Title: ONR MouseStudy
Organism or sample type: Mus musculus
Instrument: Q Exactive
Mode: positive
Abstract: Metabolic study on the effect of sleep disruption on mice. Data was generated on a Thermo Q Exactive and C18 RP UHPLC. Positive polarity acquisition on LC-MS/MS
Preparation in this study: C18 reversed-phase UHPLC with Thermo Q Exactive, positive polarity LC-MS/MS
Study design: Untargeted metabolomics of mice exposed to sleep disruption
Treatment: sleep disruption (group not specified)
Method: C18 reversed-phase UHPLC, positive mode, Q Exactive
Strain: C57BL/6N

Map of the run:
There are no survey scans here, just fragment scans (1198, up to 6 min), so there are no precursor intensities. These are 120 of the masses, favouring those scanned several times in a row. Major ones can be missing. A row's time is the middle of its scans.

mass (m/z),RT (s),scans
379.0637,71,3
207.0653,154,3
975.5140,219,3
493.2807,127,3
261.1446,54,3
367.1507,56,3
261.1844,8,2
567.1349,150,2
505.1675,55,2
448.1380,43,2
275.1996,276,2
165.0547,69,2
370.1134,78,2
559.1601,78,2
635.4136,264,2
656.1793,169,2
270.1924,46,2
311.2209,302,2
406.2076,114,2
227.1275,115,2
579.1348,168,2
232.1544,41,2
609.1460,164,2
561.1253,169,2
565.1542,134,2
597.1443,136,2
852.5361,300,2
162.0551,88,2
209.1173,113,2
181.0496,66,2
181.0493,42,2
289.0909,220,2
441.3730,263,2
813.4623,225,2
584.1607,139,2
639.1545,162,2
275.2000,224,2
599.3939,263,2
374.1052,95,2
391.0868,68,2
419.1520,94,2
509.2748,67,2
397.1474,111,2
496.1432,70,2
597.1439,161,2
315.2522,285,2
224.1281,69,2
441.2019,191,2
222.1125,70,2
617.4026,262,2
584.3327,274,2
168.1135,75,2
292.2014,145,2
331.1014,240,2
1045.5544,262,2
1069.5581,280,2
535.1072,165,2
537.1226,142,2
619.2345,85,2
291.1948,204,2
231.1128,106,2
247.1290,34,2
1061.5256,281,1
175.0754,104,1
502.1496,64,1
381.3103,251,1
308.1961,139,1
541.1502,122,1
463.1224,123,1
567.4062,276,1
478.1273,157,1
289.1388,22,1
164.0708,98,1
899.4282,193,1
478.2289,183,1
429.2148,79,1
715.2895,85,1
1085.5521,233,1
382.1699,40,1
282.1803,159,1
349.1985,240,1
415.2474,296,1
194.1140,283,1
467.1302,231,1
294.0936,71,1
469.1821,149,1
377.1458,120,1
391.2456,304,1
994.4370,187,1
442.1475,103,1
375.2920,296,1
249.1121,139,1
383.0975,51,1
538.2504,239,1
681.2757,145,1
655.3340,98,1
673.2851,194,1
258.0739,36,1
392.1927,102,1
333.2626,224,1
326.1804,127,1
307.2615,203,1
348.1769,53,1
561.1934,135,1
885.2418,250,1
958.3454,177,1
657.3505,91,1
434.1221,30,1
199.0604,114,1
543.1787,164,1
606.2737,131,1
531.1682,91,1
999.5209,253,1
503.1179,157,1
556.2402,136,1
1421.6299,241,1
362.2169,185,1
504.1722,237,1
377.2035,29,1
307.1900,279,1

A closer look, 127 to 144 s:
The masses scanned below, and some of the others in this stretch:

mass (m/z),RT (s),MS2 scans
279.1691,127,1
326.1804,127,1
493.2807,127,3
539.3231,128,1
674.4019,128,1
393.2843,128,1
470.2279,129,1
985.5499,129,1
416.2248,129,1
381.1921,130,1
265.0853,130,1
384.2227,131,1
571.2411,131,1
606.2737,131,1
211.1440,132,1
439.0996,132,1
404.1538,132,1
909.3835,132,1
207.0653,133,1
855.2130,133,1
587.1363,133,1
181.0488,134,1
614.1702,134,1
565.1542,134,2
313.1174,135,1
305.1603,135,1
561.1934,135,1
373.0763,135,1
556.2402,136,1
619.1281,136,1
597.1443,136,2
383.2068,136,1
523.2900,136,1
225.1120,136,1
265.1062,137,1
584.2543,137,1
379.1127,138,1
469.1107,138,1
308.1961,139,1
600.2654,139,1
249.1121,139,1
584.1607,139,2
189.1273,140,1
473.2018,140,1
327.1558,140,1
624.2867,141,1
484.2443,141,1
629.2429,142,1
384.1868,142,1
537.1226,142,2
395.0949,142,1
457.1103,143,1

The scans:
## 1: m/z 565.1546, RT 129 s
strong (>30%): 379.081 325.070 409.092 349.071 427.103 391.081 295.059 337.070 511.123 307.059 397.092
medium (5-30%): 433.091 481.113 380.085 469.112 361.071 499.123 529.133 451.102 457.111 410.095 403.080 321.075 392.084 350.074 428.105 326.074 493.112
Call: Isoschaftoside, C26H28O14, [M+H]+, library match (level 2). SMILES O=c1cc(-c2ccc(O)cc2)oc2c(C3OC(CO)C(O)C(O)C3O)c(O)c(C3OCC(O)C(O)C3O)c(O)c12. (Phenylpropanoids and polyketides / Flavonoids).
Peak assignments: m/z 529.133 C26H25O12+ (loss of 2 H2O); m/z 511.123 C26H23O11+ (loss of 3 H2O); m/z 499.123 C25H23O11+; m/z 493.112 C26H21O10+; m/z 481.113 C25H21O10+; m/z 469.112 C24H21O10+; m/z 457.111 C23H21O10+ (loss of C3H8O4); m/z 451.102 C24H19O9+; m/z 433.091 C24H17O8+; m/z 427.103 C22H19O9+ (loss of C4H10O5); m/z 403.080 C23H15O7+; m/z 397.092 C21H17O8+ (loss of C5H12O6); m/z 337.070 C19H13O6+; m/z 325.070 C18H13O6+; m/z 321.075 C19H13O5+; m/z 307.059 C18H11O5+; m/z 295.059 C17H11O5+

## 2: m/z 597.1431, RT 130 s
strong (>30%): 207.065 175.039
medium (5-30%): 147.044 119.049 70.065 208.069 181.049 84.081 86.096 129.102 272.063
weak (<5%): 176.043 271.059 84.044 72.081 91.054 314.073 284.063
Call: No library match. No formula scored well. Small ions: 86.096 C5H12N+, 84.081 C5H10N+, 70.065 C4H8N+.

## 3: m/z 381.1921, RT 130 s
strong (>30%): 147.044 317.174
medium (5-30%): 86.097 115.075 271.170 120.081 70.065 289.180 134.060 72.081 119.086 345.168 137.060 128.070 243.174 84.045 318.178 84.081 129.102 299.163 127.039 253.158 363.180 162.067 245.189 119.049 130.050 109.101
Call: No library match. Candidate ion formulas, none certain: C21H25N4O3+, score 0.74. If right, neutral C21H24N4O3, [M+H]+. Assuming C21H25N4O3+: fragment formulas: 363.180 C21H23N4O2+, 317.174 C20H21N4+, 299.163 C19H23O3+, 271.170 C18H23O2+, 253.158 C18H21O+, 243.174 C17H23O+, 147.044 C9H7O2+, 137.060 C8H9O2+, 134.060 C8H8NO+, 130.050 C5H8NO3+, 129.102 C6H13N2O+, 128.070 C6H10NO2+, 120.081 C8H10N+, 119.086 C9H11+, 119.049 C8H7O+, 115.075 C6H11O2+, 109.101 C8H13+, 86.097 C5H12N+, 84.081 C5H10N+, 84.045 C4H6NO+, 72.081 C4H10N+, 70.065 C4H8N+.

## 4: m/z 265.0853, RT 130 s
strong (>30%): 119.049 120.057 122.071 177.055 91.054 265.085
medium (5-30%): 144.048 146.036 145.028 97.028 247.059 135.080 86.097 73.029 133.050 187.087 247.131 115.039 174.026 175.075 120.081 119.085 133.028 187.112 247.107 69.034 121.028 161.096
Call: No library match. Candidate ion formulas, none certain: C12H14ClN4O+, score 0.17. Small ions: 135.080 C9H11O+, 122.071 C6H8N3+, 120.081 C8H10N+, 119.085 C9H11+, 115.039 C5H7O3+, 97.028 C5H5O2+, 91.054 C7H7+, 86.097 C5H12N+, 73.029 C3H5O2+, 69.034 C4H5O+. Commonly read as 91.054 (benzyl or tropylium), though other structures fit.

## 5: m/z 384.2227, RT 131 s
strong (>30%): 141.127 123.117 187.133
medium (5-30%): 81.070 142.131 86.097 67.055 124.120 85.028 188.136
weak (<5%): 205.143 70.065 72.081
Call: Ion C16H34NO9+, likely [M+NH4]+ of C16H30O9; structure open. (p = 0.99).
Peak assignments: m/z 205.143 C10H21O4+ (loss of C6H13NO5); m/z 187.133 C10H19O3+ (loss of C6H15NO6); m/z 141.127 C9H17O+; m/z 123.117 C9H15+; m/z 85.028 C4H5O2+; m/z 81.070 C6H9+; m/z 67.055 C5H7+

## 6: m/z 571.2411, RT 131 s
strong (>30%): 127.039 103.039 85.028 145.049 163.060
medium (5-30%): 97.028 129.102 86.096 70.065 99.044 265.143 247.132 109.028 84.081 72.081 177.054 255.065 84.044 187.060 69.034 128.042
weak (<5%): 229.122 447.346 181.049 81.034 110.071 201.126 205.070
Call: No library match. No formula scored well. Small ions: 103.039 C4H7O3+, 99.044 C5H7O2+, 97.028 C5H5O2+, 86.096 C5H12N+, 85.028 C4H5O2+, 84.081 C5H10N+, 84.044 C4H6NO+, 72.081 C4H10N+, 70.065 C4H8N+, 69.034 C4H5O+. Commonly read as 86.096 (leucine or isoleucine immonium), 70.065 (proline immonium), though other structures fit.

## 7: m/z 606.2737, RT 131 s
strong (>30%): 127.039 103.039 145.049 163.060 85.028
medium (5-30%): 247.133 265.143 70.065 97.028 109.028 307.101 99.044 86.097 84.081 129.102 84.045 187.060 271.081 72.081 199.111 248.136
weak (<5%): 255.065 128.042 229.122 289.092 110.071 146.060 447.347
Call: Ion C27H44NO14+, likely [M+NH4]+ of C27H40O14; structure open. (p = 0.99). Likely class: Saccharolipids.
Peak assignments: m/z 307.101 C12H19O9+; m/z 289.092 C12H17O8+; m/z 271.081 C12H15O7+; m/z 265.143 C15H21O4+; m/z 255.065 C15H11O4+; m/z 247.133 C15H19O3+; m/z 229.122 C15H17O2+; m/z 199.111 C14H15O+; m/z 187.060 C8H11O5+; m/z 163.060 C6H11O5+; m/z 145.049 C6H9O4+; m/z 109.028 C6H5O2+; m/z 103.039 C4H7O3+; m/z 99.044 C5H7O2+; m/z 97.028 C5H5O2+; m/z 85.028 C4H5O2+
Structure candidates for C27H40O14 [M+NH4]+, most likely first: CC(=CC=CC1(O)C2(C)COC1(C)CC(OC1OC(COC(=O)CC(C)(O)CC(=O)O)C(O)C(O)C1O)C2)C(=O)O: 0.16; CC(C=CC1(O)C2(C)COC1(C)CC(OC1OC(COC(=O)CC(C)(O)CC(=O)O)C(O)C(O)C1O)C2)=CC(=O)O (in silico): 0.06; something else: 0.78

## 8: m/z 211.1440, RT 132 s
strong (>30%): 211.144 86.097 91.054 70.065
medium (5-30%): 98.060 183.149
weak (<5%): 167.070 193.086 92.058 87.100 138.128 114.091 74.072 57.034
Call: C11H18N2O2, [M+H]+: Cyclo(proline-leucine) or an isomer (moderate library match). CC(C)CC1NC(=O)C2CCCN2C1=O. (Organic acids and derivatives > Carboxylic acids and derivatives).
Peak assignments: m/z 211.144 precursor; m/z 183.149 C10H19N2O+ (loss of CO); m/z 138.128 C9H16N+ (loss of C2H3NO2); m/z 114.091 C6H12NO+ (loss of C5H7NO); m/z 98.060 C5H8NO+ (loss of C6H11NO); m/z 86.097 C5H12N+ (loss of C6H7NO2); m/z 70.065 C4H8N+ (loss of C7H11NO2)

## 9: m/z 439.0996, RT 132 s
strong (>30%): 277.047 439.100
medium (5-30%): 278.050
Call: Ion C21H20NaO9+, likely [M+Na]+ of C21H20O9; structure open. (p = 0.85).
Peak assignments: m/z 439.100 precursor; m/z 277.047 C15H10NaO4+ (loss of C6H10O5)
Structure candidates for C21H20O9 [M+Na]+, most likely first: Cc1cc(O)c2c(c1)C(=O)c1cccc(OC3OC(CO)C(O)C(O)C3O)c1C2=O: 0.17; Chrysophanein, Cc1cc(OC2OC(CO)C(O)C(O)C2O)c2c(c1)C(=O)c1cccc(O)c1C2=O: 0.09; Toringin, O=c1cc(-c2ccccc2)oc2cc(O)cc(OC3OC(CO)C(O)C(O)C3O)c12: 0.04; something else: 0.70

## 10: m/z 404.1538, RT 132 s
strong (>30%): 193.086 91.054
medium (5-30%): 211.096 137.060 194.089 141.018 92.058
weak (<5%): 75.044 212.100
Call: Ion C17H26NO10+, likely [M+NH4]+ of C17H22O10; structure open. (p = 0.99). Likely class: Organooxygen compounds.
Peak assignments: m/z 211.096 C11H15O4+ (loss of C6H11NO6); m/z 193.086 C11H13O3+; m/z 141.018 C6H5O4+; m/z 137.060 C8H9O2+; m/z 91.054 C7H7+
Structure candidates for C17H22O10 [M+NH4]+, most likely first: O=C(Cc1ccccc1)OCC(CO)OC1OC(C(=O)O)C(O)C(O)C1O (in silico): 0.07; O=C(Cc1ccccc1)OCC(O)COC1OC(C(=O)O)C(O)C(O)C1O (in silico): 0.04; something else: 0.89

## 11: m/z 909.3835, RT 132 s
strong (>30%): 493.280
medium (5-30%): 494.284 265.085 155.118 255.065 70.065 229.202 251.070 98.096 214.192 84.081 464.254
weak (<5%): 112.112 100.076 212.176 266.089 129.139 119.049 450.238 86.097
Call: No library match. No formula scored well. Small ions: 98.096 C6H12N+, 84.081 C5H10N+, 70.065 C4H8N+.

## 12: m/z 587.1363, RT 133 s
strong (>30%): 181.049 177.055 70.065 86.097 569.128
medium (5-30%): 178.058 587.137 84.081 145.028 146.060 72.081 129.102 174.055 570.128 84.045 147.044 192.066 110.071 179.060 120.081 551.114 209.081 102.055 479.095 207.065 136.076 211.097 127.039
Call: Appears at about the same time as scan 1, and the two masses fit one molecule, C26H28O14, as [M+H]+ there and [M+Na]+ here. Without that clue: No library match. Candidate ion formulas, none certain: C23H27N2O16+, score 0.47. Precursor loses H2O to 569.128. Small ions: 136.076 C8H10NO+, 129.102 C6H13N2O+, 120.081 C8H10N+, 102.055 C4H8NO2+, 86.097 C5H12N+, 84.081 C5H10N+, 84.045 C4H6NO+, 72.081 C4H10N+, 70.065 C4H8N+. Commonly read as 86.097 (leucine or isoleucine immonium), 84.081 (lysine or pipecolate immonium), 70.065 (proline immonium), though other structures fit.

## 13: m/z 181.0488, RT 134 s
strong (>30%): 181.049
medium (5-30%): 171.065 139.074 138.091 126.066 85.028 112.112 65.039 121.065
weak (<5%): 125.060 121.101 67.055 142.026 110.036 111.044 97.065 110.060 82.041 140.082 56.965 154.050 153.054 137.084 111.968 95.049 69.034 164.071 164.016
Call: Ion formula probably C9H9O4+.

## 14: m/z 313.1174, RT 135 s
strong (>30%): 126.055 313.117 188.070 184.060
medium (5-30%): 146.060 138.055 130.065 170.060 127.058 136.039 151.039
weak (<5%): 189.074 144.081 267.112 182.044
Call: [M+H]+ of C17H16N2O4; best candidate, uncertain: Calipyridone C, Cc1cc(O)cc(=O)n1C(Cc1c[nH]c2ccccc12)C(=O)O. (p = 0.51).
Peak assignments: m/z 313.117 precursor; m/z 188.070 C11H10NO2+ (loss of C6H7NO2); m/z 184.060 C8H10NO4+ (loss of C9H7N); m/z 170.060 C11H8NO+ (loss of C6H9NO3); m/z 151.039 C8H7O3+ (loss of C9H10N2O); m/z 146.060 C9H8NO+ (loss of C8H9NO3); m/z 138.055 C7H8NO2+ (loss of C10H9NO2); m/z 136.039 C7H6NO2+ (loss of C10H11NO2); m/z 130.065 C9H8N+ (loss of C8H9NO4); m/z 126.055 C6H8NO2+ (loss of C11H9NO2)
Structure candidates for C17H16N2O4 [M+H]+, most likely first: Calipyridone C, Cc1cc(O)cc(=O)n1C(Cc1c[nH]c2ccccc12)C(=O)O: 0.51; 2-(2,6-dihydroxyanilino)-3-(1H-indol-3-yl)propanoic acid, O=C(O)C(Cc1c[nH]c2ccccc12)Nc1c(O)cccc1O: 0.03; something else: 0.46

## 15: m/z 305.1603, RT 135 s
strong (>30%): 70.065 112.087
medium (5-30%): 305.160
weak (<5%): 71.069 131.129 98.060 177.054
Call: Ion formula probably C15H21N4O3+. (p = 0.54).
Peak assignments: m/z 305.160 precursor; m/z 112.087 C5H10N3+ (loss of C10H11NO3); m/z 70.065 C4H8N+
Structure candidates for C15H20N4O3 [M+H]+, most likely first: COc1cc(C=CC(=O)NC2CCCN2C(=N)N)ccc1O (in silico): 0.13; something else: 0.87

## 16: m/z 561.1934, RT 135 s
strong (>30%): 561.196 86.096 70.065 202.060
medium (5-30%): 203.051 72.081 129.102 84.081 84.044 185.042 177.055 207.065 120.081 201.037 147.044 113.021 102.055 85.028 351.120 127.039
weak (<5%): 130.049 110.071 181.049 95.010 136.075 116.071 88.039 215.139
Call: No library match. No formula scored well. Small ions: 130.049 C5H8NO3+, 120.081 C8H10N+, 116.071 C5H10NO2+, 102.055 C4H8NO2+, 88.039 C3H6NO2+, 86.096 C5H12N+, 85.028 C4H5O2+, 84.081 C5H10N+, 84.044 C4H6NO+, 72.081 C4H10N+, 70.065 C4H8N+. Commonly read as 120.081 (phenylalanine immonium), 86.096 (leucine or isoleucine immonium), 84.081 (lysine or pipecolate immonium), though other structures fit.

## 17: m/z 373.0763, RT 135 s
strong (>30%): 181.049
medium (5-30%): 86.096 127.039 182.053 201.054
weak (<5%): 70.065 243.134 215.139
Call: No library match. Candidate ion formulas, none certain: C12H19N2NaO8P+, score 0.45. Small ions: 86.096 C5H12N+. Commonly read as 86.096 (leucine or isoleucine immonium), though other structures fit.

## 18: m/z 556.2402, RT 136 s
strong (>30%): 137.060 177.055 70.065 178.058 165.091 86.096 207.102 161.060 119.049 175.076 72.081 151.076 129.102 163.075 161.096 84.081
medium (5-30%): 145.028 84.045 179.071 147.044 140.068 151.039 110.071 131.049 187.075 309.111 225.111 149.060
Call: Ion formula C26H38NO12+; adduct and structure open. (p = 0.99).
Peak assignments: m/z 225.111 C12H17O4+; m/z 207.102 C12H15O3+; m/z 187.075 C12H11O2+; m/z 179.071 C10H11O3+; m/z 177.055 C10H9O3+; m/z 175.076 C11H11O2+; m/z 165.091 C10H13O2+; m/z 163.075 C10H11O2+; m/z 161.096 C11H13O+; m/z 161.060 C10H9O2+; m/z 151.076 C9H11O2+; m/z 151.039 C8H7O3+; m/z 149.060 C9H9O2+; m/z 147.044 C9H7O2+; m/z 145.028 C9H5O2+; m/z 137.060 C8H9O2+; m/z 131.049 C9H7O+; m/z 119.049 C8H7O+

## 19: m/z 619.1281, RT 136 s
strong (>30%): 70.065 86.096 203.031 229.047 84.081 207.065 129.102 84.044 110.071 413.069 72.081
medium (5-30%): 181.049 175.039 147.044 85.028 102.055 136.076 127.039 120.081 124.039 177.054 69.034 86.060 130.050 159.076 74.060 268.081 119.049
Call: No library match. No formula scored well. Small ions: 159.076 C6H11N2O3+, 130.050 C5H8NO3+, 129.102 C6H13N2O+, 124.039 C6H6NO2+, 120.081 C8H10N+, 102.055 C4H8NO2+, 86.096 C5H12N+, 86.060 C4H8NO+, 85.028 C4H5O2+, 84.081 C5H10N+, 84.044 C4H6NO+, 74.060 C3H8NO+, 72.081 C4H10N+, 70.065 C4H8N+, 69.034 C4H5O+. Commonly read as 86.096 (leucine or isoleucine immonium), 84.081 (lysine or pipecolate immonium), 84.044 (glutamate or glutamine fragment), though other structures fit.

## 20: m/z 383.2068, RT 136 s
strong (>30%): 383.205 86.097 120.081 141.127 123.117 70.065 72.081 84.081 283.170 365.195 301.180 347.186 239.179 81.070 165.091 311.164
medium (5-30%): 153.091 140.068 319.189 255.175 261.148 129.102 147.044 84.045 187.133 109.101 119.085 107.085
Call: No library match. Candidate ion formulas, none certain: C21H27N4O3+, score 0.67. If right, neutral C21H26N4O3, [M+H]+. Assuming C21H27N4O3+: assigned product ions: 347.186 C21H23N4O+, 301.180 C19H25O3+, 283.170 C19H23O2+, 261.148 C16H21O3+, 255.175 C18H23O+, 239.179 C18H23+, 187.133 C10H19O3+, 165.091 C10H13O2+, 153.091 C9H13O2+, 147.044 C9H7O2+, 141.127 C9H17O+, 129.102 C6H13N2O+, 123.117 C9H15+, 120.081 C8H10N+, 119.085 C9H11+, 109.101 C8H13+, 107.085 C8H11+, 86.097 C5H12N+, 84.081 C5H10N+, 84.045 C4H6NO+, 81.070 C6H9+, 72.081 C4H10N+, 70.065 C4H8N+. Precursor loses 2 H2O to 347.186.

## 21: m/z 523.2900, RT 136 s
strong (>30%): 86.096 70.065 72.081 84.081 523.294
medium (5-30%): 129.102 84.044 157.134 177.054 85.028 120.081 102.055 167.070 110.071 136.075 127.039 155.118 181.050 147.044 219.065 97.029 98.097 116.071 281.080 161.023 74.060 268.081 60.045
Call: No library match. No formula scored well. Small ions: 157.134 C8H17N2O+, 155.118 C8H15N2O+, 120.081 C8H10N+, 116.071 C5H10NO2+, 102.055 C4H8NO2+, 98.097 C6H12N+, 97.029 C5H5O2+, 86.096 C5H12N+, 85.028 C4H5O2+, 84.081 C5H10N+, 84.044 C4H6NO+, 74.060 C3H8NO+, 72.081 C4H10N+, 70.065 C4H8N+, 60.045 C2H6NO+. Commonly read as 120.081 (phenylalanine immonium), 86.096 (leucine or isoleucine immonium), 84.081 (lysine or pipecolate immonium), though other structures fit.

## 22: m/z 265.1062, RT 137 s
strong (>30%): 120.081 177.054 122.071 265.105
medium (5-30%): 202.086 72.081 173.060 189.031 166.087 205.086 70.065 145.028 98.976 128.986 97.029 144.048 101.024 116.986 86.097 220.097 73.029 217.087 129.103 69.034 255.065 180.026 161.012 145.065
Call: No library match. No formula scored well. Precursor loses C2H4O2 to 205.086. Small ions: 129.103 C6H13N2O+, 122.071 C6H8N3+, 120.081 C8H10N+, 101.024 C4H5O3+, 97.029 C5H5O2+, 86.097 C5H12N+, 73.029 C3H5O2+, 72.081 C4H10N+, 70.065 C4H8N+, 69.034 C4H5O+. Commonly read as 120.081 (phenylalanine immonium), 70.065 (proline immonium), though other structures fit.

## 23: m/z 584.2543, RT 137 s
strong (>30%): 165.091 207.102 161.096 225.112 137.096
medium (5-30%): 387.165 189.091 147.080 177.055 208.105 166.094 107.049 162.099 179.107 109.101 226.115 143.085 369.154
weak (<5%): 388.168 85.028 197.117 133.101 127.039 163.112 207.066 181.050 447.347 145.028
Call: Ion C24H42NO15+, likely [M+NH4]+ of C24H38O15; structure open. (p = 0.98).
Peak assignments: m/z 387.165 C18H27O9+ (loss of C6H15NO6); m/z 225.112 C12H17O4+; m/z 207.102 C12H15O3+; m/z 189.091 C12H13O2+; m/z 179.107 C11H15O2+; m/z 177.055 C10H9O3+; m/z 165.091 C10H13O2+; m/z 161.096 C11H13O+; m/z 147.080 C10H11O+; m/z 143.085 C11H11+; m/z 137.096 C9H13O+; m/z 109.101 C8H13+; m/z 107.049 C7H7O+; m/z 85.028 C4H5O2+

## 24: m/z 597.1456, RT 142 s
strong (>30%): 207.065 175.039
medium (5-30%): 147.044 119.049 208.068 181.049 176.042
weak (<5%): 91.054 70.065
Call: Ion formula probably C26H29O16+. (p = 0.79). Likely class: Organooxygen compounds.
Peak assignments: m/z 207.065 C11H11O4+; m/z 181.049 C9H9O4+; m/z 175.039 C10H7O3+; m/z 147.044 C9H7O2+; m/z 119.049 C8H7O+; m/z 91.054 C7H7+

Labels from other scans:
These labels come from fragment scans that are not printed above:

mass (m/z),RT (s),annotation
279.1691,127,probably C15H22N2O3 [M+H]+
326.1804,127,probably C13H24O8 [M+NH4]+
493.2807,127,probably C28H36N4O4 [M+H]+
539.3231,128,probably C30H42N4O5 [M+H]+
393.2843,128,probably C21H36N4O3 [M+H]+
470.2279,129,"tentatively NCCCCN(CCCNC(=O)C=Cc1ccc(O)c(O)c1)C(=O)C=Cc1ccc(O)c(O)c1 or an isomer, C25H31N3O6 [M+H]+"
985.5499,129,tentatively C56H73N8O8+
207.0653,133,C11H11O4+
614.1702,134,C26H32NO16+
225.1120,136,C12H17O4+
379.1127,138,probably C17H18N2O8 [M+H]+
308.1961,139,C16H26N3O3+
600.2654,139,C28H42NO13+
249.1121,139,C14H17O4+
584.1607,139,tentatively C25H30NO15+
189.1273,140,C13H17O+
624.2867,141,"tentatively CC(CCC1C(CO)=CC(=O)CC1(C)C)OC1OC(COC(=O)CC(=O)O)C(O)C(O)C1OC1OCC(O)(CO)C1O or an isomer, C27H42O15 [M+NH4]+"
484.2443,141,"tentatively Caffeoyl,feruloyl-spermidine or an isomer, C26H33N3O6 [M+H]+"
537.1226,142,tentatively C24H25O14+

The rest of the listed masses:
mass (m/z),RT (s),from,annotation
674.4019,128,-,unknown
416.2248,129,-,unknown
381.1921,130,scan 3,unknown
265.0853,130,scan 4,unknown
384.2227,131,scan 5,probably C16H30O9 [M+NH4]+
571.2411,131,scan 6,unknown
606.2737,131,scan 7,probably C27H40O14 [M+NH4]+
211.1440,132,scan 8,"tentatively Cyclo(proline-leucine) or an isomer, C11H18N2O2 [M+H]+"
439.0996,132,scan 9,probably C21H20O9 [M+Na]+
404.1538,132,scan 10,probably C17H22O10 [M+NH4]+
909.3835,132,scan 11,unknown
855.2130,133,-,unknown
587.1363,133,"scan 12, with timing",probably [M+Na]+ of the molecule that gives 565.1542 (putatively Isoschaftoside)
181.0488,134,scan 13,tentatively C9H9O4+
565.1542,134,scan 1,"putatively Isoschaftoside, C26H28O14 [M+H]+"
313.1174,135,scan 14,"tentatively Calipyridone C, C17H16N2O4 [M+H]+"
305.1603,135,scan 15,tentatively C15H21N4O3+
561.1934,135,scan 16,unknown
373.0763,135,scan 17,unknown
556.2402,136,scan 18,C26H38NO12+
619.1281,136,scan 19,unknown
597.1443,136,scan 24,tentatively C26H29O16+
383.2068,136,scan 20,unknown
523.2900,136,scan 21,unknown
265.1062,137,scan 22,unknown
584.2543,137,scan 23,probably C24H38O15 [M+NH4]+
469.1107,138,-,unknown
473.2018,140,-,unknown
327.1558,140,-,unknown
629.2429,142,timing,probably [M+Na]+ of the molecule that gives 624.2867 (C27H42O15)
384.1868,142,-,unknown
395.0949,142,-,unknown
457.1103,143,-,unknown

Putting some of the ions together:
- At 134 s, 2 masses probably come from one molecule, putatively Isoschaftoside (C26H28O14): 565.1542 [M+H]+ and 587.1363 [M+Na]+.
- At 141 s, 2 masses probably come from one molecule, tentatively CC(CCC1C(CO)=CC(=O)CC1(C)C)OC1OC(COC(=O)CC(=O)O)C(O)C(O)C1OC1OCC(O)(CO)C1O or an isomer (C27H42O15): 624.2867 [M+NH4]+ and 629.2429 [M+Na]+.